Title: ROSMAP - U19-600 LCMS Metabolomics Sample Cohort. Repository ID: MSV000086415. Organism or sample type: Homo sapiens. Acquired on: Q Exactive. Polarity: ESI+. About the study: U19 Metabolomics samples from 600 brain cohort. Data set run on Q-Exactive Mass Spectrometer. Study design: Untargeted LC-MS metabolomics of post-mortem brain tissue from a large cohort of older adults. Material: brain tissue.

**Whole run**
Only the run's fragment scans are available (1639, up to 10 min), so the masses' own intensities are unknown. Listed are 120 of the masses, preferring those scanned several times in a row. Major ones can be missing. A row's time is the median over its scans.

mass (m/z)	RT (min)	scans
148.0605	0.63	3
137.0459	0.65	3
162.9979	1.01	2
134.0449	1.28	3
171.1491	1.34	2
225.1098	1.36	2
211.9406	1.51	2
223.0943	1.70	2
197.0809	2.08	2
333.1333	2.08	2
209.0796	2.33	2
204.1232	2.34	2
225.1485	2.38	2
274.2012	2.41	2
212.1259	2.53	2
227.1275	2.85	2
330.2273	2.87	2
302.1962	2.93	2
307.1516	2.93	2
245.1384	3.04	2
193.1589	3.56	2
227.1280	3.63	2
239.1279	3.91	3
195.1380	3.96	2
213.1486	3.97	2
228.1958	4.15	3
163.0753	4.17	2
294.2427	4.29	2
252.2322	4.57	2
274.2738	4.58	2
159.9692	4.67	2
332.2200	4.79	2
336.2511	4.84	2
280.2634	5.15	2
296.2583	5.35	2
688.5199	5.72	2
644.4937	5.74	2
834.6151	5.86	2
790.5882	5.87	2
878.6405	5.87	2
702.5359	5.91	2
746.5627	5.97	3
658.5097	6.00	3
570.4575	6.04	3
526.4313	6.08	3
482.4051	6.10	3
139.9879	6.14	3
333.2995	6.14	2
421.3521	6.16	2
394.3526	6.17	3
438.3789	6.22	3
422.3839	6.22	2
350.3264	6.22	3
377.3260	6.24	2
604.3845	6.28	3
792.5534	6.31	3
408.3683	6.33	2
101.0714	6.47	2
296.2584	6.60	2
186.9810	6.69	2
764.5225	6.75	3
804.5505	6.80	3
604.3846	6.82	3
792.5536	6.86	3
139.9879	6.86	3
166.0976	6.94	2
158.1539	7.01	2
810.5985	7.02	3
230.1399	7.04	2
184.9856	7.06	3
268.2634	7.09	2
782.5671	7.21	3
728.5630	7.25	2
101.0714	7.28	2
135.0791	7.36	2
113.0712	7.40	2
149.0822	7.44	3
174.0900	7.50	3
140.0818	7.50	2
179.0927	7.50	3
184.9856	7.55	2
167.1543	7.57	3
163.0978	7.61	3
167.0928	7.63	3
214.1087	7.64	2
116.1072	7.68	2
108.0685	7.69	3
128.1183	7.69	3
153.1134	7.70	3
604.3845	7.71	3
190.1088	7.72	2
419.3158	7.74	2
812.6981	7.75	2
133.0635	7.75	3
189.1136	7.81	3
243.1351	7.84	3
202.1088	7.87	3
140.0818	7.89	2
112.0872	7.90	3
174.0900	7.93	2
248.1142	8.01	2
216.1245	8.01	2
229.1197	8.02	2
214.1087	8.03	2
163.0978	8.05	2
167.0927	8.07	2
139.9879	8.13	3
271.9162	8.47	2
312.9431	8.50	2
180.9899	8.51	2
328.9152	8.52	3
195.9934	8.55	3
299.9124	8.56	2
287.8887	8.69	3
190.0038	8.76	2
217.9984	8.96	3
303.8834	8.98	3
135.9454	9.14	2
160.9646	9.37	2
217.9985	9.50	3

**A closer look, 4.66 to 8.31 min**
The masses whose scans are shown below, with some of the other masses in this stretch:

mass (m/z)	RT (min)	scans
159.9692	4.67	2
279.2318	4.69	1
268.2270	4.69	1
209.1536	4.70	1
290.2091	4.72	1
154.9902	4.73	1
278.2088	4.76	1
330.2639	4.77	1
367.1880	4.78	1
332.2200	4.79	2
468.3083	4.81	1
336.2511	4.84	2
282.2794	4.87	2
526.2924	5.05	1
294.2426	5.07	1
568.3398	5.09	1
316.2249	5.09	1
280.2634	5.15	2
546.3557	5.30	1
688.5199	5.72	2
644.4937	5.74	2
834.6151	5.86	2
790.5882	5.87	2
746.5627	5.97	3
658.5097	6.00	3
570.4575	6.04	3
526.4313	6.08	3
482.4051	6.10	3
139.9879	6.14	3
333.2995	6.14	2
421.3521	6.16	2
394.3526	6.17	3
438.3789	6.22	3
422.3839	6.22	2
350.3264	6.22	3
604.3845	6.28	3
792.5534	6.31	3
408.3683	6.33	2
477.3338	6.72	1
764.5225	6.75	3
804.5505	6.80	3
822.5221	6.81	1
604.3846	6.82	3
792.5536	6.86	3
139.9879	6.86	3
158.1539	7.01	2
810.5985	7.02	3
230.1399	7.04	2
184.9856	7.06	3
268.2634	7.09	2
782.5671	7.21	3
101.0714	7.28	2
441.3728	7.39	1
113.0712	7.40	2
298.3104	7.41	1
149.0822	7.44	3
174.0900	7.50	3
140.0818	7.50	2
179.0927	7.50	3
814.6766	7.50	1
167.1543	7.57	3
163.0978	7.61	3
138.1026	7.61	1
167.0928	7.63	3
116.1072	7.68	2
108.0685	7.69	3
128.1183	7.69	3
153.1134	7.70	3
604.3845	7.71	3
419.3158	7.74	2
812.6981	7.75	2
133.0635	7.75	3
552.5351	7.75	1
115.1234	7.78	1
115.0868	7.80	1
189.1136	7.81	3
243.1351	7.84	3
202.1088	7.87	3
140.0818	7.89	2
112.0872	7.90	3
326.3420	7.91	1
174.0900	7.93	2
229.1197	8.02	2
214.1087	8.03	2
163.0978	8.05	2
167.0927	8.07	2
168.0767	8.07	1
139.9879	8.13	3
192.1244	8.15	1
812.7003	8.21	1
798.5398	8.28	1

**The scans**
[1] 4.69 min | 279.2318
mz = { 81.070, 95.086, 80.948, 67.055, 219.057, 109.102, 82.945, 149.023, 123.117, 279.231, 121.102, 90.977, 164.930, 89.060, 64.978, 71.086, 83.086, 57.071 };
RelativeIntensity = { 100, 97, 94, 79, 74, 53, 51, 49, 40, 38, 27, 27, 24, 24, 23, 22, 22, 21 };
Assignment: Tentatively the lipid FA 18:2;O (C18H32O3, [M+H-H2O]+). Confidence 0.54.

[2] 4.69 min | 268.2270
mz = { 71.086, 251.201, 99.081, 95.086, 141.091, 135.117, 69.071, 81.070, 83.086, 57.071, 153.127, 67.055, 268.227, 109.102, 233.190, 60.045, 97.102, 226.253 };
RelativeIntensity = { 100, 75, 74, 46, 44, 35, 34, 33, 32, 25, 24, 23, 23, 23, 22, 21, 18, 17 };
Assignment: The ion is C16H30NO2+. Confidence 0.96.

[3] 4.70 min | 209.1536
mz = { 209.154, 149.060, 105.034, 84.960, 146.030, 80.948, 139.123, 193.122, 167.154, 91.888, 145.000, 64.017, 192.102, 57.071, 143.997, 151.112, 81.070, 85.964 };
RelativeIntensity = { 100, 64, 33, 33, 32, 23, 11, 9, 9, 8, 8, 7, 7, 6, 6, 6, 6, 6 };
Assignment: Ion formula probably C13H21O2+. This scan alone may not settle the call. Much of the strong signal is not assigned to this ion.

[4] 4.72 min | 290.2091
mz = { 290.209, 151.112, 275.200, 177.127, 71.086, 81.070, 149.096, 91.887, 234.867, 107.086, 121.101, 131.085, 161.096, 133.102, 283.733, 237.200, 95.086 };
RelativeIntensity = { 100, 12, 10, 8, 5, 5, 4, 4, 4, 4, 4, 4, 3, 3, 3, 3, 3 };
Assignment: Tentatively the lipid FA 16:2;O amide (C16H29NO2, [M+Na]+). Another ion of the same compound would help confirm this. Confidence 0.50.

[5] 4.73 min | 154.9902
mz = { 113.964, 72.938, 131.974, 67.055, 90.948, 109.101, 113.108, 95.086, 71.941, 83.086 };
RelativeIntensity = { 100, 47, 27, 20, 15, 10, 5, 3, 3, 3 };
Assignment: Probably not a sample metabolite as such: iron adduct ion, FeC4H7N2O+. Confidence 0.94.

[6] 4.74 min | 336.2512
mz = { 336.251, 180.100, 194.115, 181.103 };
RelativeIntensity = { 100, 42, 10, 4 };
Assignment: Ion formula probably C18H35NNaO3+. This scan alone may not settle the call. Confidence 0.69.

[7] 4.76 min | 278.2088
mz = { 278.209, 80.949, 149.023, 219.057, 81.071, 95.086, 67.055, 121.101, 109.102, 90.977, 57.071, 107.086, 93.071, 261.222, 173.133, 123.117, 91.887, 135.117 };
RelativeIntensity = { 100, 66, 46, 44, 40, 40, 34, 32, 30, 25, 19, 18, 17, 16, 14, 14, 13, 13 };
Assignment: The ion is C15H29NNaO2+. Another ion of the same compound would help confirm this. Confidence 0.98.

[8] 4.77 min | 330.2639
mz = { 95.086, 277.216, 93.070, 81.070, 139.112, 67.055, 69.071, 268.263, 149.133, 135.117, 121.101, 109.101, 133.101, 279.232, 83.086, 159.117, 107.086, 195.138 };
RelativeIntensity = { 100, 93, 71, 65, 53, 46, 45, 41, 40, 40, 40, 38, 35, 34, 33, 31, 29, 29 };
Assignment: The ion is C18H36NO4+. Confidence 1.00.

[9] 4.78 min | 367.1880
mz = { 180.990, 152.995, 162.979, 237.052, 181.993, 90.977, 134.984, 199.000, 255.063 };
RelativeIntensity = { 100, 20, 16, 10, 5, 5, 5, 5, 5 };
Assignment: Ion C16H32O7P+, likely [M+H]+ of C16H31O7P; structure open. Confidence 0.94. Likely class: Organic phosphonic acids and derivatives.
Chance of each structure for C16H31O7P [M+H]+: CCCCOC(=O)CC(C(=O)O)P(=O)(OCCCC)OCCCC (in silico): 0.07 | CCCCOC(=O)CC(C(=O)OCCCC)P(=O)(OCC)OCC (in silico): 0.05 | none of these: 0.88

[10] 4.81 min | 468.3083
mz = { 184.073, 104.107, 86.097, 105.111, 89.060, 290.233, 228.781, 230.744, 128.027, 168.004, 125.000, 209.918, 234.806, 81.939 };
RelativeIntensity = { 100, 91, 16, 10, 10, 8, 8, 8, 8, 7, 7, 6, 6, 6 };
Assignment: Lipid: LPC 14:0 (C22H46NO7P, [M+H]+).

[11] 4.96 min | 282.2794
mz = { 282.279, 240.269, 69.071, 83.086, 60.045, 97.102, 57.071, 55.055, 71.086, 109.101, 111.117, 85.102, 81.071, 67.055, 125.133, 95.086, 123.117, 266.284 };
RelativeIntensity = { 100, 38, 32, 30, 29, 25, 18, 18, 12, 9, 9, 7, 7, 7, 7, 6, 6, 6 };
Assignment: The ion is C18H36NO+. Confidence 1.00.
Chance of each structure: N-[(E)-hexadec-2-enyl]acetamide, CCCCCCCCCCCCCC=CCNC(C)=O as [M+H]+: 0.26 | N-[(2S,3R)-3-hydroxyhexadecan-2-yl]acetamide, CCCCCCCCCCCCCC(O)C(C)NC(C)=O as [M+H-H2O]+: 0.08 | none of these: 0.66

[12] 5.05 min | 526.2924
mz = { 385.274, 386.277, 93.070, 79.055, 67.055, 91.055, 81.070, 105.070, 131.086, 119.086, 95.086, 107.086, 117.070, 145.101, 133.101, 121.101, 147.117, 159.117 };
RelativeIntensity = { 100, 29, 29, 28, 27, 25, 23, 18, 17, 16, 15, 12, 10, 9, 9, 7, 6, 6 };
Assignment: Level 3: LPE 22:6 | C27H44NO7P | [M+H]+.

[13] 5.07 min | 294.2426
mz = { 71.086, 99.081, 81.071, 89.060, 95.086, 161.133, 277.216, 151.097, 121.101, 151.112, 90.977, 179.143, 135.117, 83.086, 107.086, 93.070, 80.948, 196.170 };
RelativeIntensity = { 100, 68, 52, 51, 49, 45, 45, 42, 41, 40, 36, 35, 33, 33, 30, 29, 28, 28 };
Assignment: The ion is C18H32NO2+. Confidence 1.00.

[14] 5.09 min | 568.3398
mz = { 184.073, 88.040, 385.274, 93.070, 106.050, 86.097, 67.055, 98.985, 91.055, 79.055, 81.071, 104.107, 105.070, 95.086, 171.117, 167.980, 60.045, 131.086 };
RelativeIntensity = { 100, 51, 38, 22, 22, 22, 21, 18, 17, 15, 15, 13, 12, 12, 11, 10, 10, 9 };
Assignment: lysophosphatidylcholine; LPC 22:6; C30H50NO7P; [M+H]+.

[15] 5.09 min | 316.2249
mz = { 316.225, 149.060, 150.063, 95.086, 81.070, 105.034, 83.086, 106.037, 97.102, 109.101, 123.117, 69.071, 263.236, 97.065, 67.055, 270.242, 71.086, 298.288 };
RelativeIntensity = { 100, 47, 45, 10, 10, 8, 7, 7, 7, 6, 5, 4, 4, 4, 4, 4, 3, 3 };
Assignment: The ion is C18H31NNaO2+. Another ion of the same compound would help confirm this. Confidence 0.98.

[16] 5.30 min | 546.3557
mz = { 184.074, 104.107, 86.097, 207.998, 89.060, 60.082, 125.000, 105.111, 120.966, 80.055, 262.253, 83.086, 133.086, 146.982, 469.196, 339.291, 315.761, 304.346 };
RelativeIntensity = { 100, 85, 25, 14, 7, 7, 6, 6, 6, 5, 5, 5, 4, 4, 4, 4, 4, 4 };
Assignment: Ion C28H53NO7P+, likely [M+H]+ of C28H52NO7P; structure open. Confidence 0.72. Likely class: Glycerophospholipids.

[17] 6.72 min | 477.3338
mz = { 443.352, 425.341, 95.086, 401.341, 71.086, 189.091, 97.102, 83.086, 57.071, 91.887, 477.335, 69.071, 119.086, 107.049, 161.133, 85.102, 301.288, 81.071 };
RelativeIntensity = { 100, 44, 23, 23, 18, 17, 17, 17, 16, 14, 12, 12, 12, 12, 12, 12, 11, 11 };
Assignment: The ion is C30H46NaO3+. Another ion of the same compound would help confirm this. Confidence 0.92.

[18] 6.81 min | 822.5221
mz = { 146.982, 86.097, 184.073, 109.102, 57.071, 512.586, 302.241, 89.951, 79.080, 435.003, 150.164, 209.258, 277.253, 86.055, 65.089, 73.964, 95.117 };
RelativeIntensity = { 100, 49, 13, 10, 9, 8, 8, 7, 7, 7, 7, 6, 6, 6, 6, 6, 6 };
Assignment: By mass alone: 109.102 C8H13+, 86.097 C5H12N+.

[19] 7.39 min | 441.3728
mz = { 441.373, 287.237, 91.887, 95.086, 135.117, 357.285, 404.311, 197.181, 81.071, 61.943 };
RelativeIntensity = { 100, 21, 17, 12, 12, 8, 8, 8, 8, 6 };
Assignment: The ion is C30H49O2+. Confidence 0.97.
Chance of each structure for C30H48O2 [M+H]+: CC(=O)OC1=C(C)C2=CCC3C(CCC4(C)C(C(C)CCCC(C)C)CCC34)C2(C)CC1: 0.13 | CC(C)CCCC(C)C1CCC2C3CC=C4CC(O)CC(C=CC=O)C4(C)C3CCC12C: 0.03 | none of these: 0.84

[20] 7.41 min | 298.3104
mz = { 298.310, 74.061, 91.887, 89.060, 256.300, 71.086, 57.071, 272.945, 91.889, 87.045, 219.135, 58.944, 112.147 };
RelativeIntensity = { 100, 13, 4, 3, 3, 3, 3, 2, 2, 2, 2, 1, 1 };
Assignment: Ion C19H40NO+, likely [M+H]+ of C19H39NO; structure open. Confidence 0.92.
Chance of each structure for C19H39NO [M+H]+: N-hexadecyl-N-methylacetamide, CCCCCCCCCCCCCCCCN(C)C(C)=O: 0.14 | none of these: 0.86

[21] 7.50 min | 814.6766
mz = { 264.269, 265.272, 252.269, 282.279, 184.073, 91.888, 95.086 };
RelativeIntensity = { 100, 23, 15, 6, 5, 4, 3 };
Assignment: [M+H]+ of HexCer 41:1;O3, C47H91NO9. Confidence 0.96.

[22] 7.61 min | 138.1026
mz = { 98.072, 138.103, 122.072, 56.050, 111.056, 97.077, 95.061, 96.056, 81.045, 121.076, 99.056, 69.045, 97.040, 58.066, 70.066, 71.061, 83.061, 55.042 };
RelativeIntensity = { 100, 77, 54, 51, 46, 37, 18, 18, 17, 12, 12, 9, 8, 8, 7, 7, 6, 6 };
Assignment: The ion is C7H12N3+. Confidence 0.96.

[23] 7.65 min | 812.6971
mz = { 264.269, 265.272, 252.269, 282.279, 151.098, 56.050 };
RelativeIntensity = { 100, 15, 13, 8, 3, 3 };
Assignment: [M+H]+ of HexCer 18:1;O2/24:0, C48H93NO8 (rule-based lipid annotation). Double-bond positions are not determined.

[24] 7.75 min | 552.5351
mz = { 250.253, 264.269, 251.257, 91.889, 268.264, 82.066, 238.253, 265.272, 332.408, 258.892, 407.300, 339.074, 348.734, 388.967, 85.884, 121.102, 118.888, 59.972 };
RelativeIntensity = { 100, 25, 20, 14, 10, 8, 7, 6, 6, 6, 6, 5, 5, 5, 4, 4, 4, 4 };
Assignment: Ion C35H70NO3+, likely [M+H]+ of C35H69NO3; structure open. Confidence 0.94.

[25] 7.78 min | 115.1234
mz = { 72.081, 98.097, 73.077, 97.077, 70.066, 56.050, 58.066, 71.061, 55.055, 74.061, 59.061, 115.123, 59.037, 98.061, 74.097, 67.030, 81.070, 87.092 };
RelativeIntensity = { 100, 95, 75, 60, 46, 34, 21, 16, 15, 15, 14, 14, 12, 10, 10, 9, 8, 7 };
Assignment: Ion C6H15N2+, likely [M+H]+ of C6H14N2; structure open. Confidence 0.94.

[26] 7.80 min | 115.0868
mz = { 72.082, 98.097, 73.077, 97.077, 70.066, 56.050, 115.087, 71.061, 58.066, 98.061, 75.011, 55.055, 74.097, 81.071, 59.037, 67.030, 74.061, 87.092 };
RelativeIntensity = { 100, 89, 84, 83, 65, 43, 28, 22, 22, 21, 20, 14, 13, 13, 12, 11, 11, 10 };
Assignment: Ion C5H11N2O+, likely [M+H]+ of C5H10N2O; structure open. Confidence 0.91.

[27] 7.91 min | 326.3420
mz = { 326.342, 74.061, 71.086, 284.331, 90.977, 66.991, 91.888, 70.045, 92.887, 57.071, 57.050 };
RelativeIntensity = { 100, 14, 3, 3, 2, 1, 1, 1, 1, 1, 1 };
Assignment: Ion C21H44NO+, likely [M+H]+ of C21H43NO; structure open. Confidence 0.92. Likely class: Carboxylic acids and derivatives.
Chance of each structure for C21H43NO [M+H]+: N-methyl-N-octadecylacetamide, CCCCCCCCCCCCCCCCCCN(C)C(C)=O: 0.48 | none of these: 0.52

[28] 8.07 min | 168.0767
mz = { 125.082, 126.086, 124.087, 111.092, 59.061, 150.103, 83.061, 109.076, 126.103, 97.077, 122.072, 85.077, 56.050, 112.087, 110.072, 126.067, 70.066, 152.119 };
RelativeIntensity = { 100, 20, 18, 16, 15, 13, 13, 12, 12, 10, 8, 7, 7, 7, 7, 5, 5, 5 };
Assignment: Losses from the precursor: CO2 to 124.087. Ion formula probably C7H10N3O2+. Much of the strong signal is not assigned to this ion.

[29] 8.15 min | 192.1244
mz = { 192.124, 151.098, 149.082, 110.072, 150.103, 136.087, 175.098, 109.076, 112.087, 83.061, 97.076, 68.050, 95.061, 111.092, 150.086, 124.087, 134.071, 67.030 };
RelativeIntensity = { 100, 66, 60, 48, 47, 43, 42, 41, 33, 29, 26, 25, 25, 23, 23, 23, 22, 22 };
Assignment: The ion is C9H14N5+. Confidence 0.96.

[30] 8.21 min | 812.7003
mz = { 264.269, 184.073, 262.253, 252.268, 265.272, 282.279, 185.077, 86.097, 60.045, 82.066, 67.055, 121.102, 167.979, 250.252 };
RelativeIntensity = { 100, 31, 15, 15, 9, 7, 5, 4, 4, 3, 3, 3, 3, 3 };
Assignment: Lipid: HexCer 18:1;O2/24:0 (C48H93NO8, [M+H]+). Double-bond positions are not determined.

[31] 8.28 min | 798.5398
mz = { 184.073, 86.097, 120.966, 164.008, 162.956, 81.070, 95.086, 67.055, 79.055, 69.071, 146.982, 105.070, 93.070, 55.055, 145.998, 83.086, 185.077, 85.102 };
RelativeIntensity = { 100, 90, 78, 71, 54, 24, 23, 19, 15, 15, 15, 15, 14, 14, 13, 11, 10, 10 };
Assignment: The ion is C45H78NNaO7P+. Confidence 0.90. Likely class: Glycerophospholipids. Another ion of the same compound would help confirm this.

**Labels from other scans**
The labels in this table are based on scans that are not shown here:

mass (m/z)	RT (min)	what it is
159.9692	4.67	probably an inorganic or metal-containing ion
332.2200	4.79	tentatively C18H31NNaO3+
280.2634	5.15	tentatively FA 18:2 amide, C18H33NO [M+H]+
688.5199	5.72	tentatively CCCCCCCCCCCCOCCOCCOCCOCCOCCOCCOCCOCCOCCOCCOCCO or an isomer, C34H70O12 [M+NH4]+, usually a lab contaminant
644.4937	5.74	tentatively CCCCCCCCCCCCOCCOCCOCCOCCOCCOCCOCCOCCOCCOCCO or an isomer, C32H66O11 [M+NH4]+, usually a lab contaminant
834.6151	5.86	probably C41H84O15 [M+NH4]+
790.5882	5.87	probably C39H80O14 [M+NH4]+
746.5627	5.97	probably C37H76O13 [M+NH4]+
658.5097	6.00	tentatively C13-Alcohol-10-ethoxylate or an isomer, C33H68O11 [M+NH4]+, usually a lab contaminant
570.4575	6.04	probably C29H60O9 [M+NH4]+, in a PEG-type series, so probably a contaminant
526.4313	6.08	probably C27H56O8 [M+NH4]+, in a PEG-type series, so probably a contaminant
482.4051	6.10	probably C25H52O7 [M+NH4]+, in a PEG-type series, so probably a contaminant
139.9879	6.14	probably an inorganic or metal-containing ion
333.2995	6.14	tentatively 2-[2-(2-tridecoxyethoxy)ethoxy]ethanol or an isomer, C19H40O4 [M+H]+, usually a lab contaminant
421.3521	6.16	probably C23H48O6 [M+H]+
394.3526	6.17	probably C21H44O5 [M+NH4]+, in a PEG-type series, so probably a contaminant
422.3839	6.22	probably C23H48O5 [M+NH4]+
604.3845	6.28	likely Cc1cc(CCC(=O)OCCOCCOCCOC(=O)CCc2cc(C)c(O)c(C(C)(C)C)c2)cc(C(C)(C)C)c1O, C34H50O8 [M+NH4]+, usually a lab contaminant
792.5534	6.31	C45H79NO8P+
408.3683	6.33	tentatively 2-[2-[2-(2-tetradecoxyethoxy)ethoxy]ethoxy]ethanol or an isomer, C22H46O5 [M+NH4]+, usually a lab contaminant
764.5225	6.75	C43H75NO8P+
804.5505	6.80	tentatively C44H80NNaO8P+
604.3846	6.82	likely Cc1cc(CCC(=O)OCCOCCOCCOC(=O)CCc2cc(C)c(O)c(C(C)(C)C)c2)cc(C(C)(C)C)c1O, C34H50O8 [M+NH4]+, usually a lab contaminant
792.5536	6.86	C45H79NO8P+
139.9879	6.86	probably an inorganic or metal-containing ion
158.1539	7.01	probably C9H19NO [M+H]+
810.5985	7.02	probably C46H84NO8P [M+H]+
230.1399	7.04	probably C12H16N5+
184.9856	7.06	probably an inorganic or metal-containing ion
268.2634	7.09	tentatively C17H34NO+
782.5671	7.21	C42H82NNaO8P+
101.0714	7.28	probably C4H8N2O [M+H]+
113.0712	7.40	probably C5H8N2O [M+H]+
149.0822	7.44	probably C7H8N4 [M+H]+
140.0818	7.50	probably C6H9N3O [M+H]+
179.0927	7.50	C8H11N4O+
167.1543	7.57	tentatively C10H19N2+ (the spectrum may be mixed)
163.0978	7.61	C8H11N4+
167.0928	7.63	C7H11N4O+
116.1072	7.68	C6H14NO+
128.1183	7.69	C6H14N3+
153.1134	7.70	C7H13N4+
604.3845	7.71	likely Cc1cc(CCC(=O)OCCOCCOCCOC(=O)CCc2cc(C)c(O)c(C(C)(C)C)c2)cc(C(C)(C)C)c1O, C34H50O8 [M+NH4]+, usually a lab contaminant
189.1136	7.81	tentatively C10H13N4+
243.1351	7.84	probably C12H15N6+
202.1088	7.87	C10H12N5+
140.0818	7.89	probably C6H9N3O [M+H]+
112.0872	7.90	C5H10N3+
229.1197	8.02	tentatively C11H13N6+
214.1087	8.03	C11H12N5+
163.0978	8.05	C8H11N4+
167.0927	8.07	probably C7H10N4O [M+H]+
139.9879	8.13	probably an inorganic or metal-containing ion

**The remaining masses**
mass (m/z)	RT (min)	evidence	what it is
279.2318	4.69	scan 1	tentatively FA 18:2;O, C18H32O3 [M+H-H2O]+
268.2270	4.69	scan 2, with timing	probably [M+H]+ of the molecule that gives 290.2091 (tentatively FA 16:2;O amide)
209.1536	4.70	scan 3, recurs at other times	tentatively C13H21O2+ (the spectrum may be mixed) (perhaps background, or a peak's tail)
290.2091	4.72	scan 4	tentatively FA 16:2;O amide, C16H29NO2 [M+Na]+
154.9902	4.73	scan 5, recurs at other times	probably an iron adduct ion (perhaps background, or a peak's tail)
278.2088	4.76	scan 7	probably C15H29NNaO2+
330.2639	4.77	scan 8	C18H36NO4+
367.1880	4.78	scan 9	probably C16H31O7P [M+H]+
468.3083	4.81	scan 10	LPC 14:0, C22H46NO7P [M+H]+
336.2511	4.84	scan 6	tentatively C18H35NNaO3+
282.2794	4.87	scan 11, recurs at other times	C18H36NO+ (perhaps background, or a peak's tail)
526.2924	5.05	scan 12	LPE 22:6, C27H44NO7P [M+H]+
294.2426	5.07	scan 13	C18H32NO2+
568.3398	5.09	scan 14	LPC 22:6, C30H50NO7P [M+H]+
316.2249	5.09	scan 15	probably C18H31NNaO2+
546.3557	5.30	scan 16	probably C28H52NO7P [M+H]+
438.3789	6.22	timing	probably [M+NH4]+ of the molecule that gives 421.3521 (C23H48O6)
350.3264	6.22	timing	probably [M+NH4]+ of the molecule that gives 333.2995 (tentatively 2-[2-(2-tridecoxyethoxy)ethoxy]ethanol or an isomer), usually a lab contaminant
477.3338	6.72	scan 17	probably C30H46NaO3+
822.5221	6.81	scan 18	unknown
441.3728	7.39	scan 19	C30H49O2+
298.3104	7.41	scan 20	probably C19H39NO [M+H]+
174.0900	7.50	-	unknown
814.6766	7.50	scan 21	HexCer 41:1;O3, C47H91NO9 [M+H]+
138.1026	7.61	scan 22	C7H12N3+
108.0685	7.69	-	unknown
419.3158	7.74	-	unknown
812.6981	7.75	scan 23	HexCer 18:1;O2/24:0, C48H93NO8 [M+H]+
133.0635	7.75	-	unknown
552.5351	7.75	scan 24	probably C35H69NO3 [M+H]+
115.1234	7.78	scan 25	probably C6H14N2 [M+H]+
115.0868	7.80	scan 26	probably C5H10N2O [M+H]+
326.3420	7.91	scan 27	probably C21H43NO [M+H]+
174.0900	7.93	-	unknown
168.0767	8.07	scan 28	tentatively C7H10N3O2+ (the spectrum may be mixed)
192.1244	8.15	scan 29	C9H14N5+
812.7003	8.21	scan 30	HexCer 18:1;O2/24:0, C48H93NO8 [M+H]+
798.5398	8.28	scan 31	probably C45H78NNaO7P+

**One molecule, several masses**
- At 4.72 min, 2 masses probably come from one molecule, tentatively FA 16:2;O amide (C16H29NO2): 290.2091 [M+Na]+ and 268.2270 [M+H]+.
- At 6.14 min, 2 masses probably come from one molecule, tentatively 2-[2-(2-tridecoxyethoxy)ethoxy]ethanol or an isomer (C19H40O4), usually a lab contaminant: 333.2995 [M+H]+ and 350.3264 [M+NH4]+.
- At 6.16 min, 2 masses probably come from one molecule, C23H48O6: 421.3521 [M+H]+ and 438.3789 [M+NH4]+.